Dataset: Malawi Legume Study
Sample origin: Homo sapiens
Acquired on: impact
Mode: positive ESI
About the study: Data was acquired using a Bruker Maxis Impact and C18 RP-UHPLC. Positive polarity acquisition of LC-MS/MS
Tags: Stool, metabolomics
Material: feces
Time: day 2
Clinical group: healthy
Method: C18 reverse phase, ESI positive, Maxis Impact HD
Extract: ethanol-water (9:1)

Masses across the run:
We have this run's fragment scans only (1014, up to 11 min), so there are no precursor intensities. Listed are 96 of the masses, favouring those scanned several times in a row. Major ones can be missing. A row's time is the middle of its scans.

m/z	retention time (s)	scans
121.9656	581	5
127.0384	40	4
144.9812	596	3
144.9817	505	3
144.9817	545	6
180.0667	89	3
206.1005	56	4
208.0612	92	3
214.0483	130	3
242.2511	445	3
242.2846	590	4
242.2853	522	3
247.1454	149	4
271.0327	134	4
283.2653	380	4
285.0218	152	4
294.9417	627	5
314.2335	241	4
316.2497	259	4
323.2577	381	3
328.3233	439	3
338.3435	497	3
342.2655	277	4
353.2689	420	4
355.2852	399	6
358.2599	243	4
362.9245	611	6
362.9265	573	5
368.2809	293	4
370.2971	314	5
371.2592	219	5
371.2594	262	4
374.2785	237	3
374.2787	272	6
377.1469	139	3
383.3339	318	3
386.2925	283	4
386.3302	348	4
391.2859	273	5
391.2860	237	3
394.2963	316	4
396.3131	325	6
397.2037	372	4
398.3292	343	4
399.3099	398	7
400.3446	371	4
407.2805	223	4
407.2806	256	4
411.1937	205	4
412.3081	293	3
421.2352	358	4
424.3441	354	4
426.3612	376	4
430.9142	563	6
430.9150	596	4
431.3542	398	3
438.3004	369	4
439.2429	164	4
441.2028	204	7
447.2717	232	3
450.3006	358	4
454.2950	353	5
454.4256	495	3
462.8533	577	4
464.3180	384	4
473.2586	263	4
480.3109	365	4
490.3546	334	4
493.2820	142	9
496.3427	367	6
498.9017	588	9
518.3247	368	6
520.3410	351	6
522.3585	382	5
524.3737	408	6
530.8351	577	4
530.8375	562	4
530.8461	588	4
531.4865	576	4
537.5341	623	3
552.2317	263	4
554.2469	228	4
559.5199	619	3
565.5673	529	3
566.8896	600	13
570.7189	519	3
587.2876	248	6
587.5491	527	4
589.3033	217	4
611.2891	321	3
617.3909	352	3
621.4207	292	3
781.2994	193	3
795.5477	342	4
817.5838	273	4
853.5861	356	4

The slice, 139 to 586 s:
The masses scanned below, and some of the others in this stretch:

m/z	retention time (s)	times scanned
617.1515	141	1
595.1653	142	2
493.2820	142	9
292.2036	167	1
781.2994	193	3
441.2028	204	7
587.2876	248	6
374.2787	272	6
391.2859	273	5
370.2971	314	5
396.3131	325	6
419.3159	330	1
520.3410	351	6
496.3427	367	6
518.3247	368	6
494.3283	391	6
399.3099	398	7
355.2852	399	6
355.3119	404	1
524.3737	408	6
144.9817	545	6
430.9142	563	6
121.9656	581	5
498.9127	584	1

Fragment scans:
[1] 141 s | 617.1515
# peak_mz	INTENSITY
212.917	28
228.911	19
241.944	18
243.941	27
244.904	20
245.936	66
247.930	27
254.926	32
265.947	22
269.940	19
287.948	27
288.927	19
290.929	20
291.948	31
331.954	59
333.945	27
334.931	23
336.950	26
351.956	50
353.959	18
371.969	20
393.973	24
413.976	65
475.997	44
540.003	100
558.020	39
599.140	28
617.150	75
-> Ion formula probably C27H30NaO15+. This scan alone may not settle the call. Much of the strong signal is not assigned to this ion.

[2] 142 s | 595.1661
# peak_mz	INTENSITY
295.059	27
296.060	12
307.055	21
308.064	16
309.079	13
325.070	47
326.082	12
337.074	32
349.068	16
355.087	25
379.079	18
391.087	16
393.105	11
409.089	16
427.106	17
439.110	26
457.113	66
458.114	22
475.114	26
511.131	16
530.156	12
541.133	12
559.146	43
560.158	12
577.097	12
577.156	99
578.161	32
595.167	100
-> [M+H]+ of C27H30O15. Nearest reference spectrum Vicenin 2, O=c1cc(-c2ccc(O)cc2)oc2c(C3OC(CO)C(O)C(O)C3O)c(O)c(C3OC(CO)C(O)C(O)C3O)c(O)c12; the fit is partial, so an isomer is as likely. Could also be 5,7-dihydroxy-3-(4-hydroxyphenyl)-6,8-bis[3,4,5-trihydroxy-6-(hydroxymethyl)oxan-2-yl]chromen-4-one (O=c1c(-c2ccc(O)cc2)coc2c(C3OC(CO)C(O)C(O)C3O)c(O)c(C3OC(CO)C(O)C(O)C3O)c(O)c12).
Fragment ions: 595.167 C27H31O15+ precursor | 577.156 C27H29O14+ (loss of H2O) | 559.146 C27H27O13+ (loss of 2 H2O) | 541.133 C27H25O12+ (loss of 3 H2O) | 457.113 C23H21O10+ | 391.087 C15H19O12+ | 355.087 C12H19O12+ | 337.074 C12H17O11+ | 325.070 C18H13O6+ | 295.059 C17H11O5+

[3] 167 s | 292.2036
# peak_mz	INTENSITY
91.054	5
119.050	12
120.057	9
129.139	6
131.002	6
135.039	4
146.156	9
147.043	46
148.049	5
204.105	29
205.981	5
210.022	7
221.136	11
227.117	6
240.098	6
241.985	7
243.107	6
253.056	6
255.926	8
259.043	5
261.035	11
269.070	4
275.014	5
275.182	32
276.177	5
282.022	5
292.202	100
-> Ion formula probably C16H26N3O2+. This scan alone may not settle the call.

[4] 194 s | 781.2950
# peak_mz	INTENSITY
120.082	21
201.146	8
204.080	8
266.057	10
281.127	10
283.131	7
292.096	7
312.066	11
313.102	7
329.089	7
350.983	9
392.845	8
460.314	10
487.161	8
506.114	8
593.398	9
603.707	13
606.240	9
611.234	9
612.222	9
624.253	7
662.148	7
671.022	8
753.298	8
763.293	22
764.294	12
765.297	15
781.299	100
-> Neutral losses: CO to 753.298. Low-mass fragments fit 120.082 C8H10N+. Possible markers: 120.082 (phenylalanine immonium). No formula scored well. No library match.

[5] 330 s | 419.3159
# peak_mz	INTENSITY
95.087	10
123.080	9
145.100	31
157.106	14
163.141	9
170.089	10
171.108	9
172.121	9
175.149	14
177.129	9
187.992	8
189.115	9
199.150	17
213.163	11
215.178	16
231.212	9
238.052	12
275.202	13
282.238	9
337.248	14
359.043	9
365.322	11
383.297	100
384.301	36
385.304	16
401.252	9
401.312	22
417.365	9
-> Ion formula probably C26H43O4+. Estimated probability 0.89. Class: Steroids and steroid derivatives.
Fragment ions: 383.297 C26H39O2+ (loss of 2 H2O) | 275.202 C18H27O2+ | 231.212 C17H27+ | 213.163 C16H21+ | 199.150 C15H19+ | 177.129 C12H17O+ | 175.149 C13H19+ | 123.080 C8H11O+ | 95.087 C7H11+

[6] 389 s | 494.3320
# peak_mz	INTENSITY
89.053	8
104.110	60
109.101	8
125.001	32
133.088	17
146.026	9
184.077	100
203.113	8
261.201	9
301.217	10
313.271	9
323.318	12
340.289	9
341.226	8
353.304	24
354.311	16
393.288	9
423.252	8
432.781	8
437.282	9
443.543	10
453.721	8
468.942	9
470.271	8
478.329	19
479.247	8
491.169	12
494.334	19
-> Low-mass fragments fit 109.101 C8H13+. No formula scored well. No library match.

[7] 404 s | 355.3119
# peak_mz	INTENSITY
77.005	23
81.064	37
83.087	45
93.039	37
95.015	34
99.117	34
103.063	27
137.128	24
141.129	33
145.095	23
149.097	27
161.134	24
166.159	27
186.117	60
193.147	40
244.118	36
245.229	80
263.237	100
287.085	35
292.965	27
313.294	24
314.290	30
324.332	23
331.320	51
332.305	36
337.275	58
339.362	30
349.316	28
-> Low-mass fragments fit 149.097 C10H13O+, 99.117 C7H15+, 83.087 C6H11+. No formula scored well. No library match.

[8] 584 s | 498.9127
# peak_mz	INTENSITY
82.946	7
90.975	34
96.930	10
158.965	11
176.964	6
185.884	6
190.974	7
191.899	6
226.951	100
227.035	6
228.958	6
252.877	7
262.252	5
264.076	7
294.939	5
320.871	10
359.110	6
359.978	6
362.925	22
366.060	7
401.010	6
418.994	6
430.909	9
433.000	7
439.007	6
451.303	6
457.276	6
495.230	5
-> Likely inorganic or metal-containing ion. This scan alone may not settle the call. Estimated probability 0.59.

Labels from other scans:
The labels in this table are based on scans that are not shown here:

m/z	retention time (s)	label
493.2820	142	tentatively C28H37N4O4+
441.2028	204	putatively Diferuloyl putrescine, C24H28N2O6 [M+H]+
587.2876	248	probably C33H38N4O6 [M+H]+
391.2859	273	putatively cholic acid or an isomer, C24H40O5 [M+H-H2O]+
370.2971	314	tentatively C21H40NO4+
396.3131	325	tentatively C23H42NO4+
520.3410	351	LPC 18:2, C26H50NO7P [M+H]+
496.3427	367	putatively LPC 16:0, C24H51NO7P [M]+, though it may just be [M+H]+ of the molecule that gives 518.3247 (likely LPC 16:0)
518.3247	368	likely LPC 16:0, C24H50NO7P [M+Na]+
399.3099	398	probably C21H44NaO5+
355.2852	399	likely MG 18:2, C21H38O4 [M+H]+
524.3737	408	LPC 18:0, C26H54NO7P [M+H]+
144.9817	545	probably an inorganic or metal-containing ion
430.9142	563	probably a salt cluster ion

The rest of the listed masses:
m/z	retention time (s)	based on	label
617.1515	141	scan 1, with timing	probably [M+Na]+ of the molecule that gives 595.1653 (tentatively Vicenin 2 or an isomer)
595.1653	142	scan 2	tentatively Vicenin 2 or an isomer, C27H30O15 [M+H]+
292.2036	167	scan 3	tentatively C16H26N3O2+
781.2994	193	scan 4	no label
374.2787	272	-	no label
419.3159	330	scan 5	tentatively C26H43O4+
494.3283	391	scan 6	no label
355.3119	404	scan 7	no label
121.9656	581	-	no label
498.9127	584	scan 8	probably an inorganic or metal-containing ion

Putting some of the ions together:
- At 142 s, 2 masses probably come from one molecule, tentatively Vicenin 2 or an isomer (C27H30O15): 595.1653 [M+H]+ and 617.1515 [M+Na]+.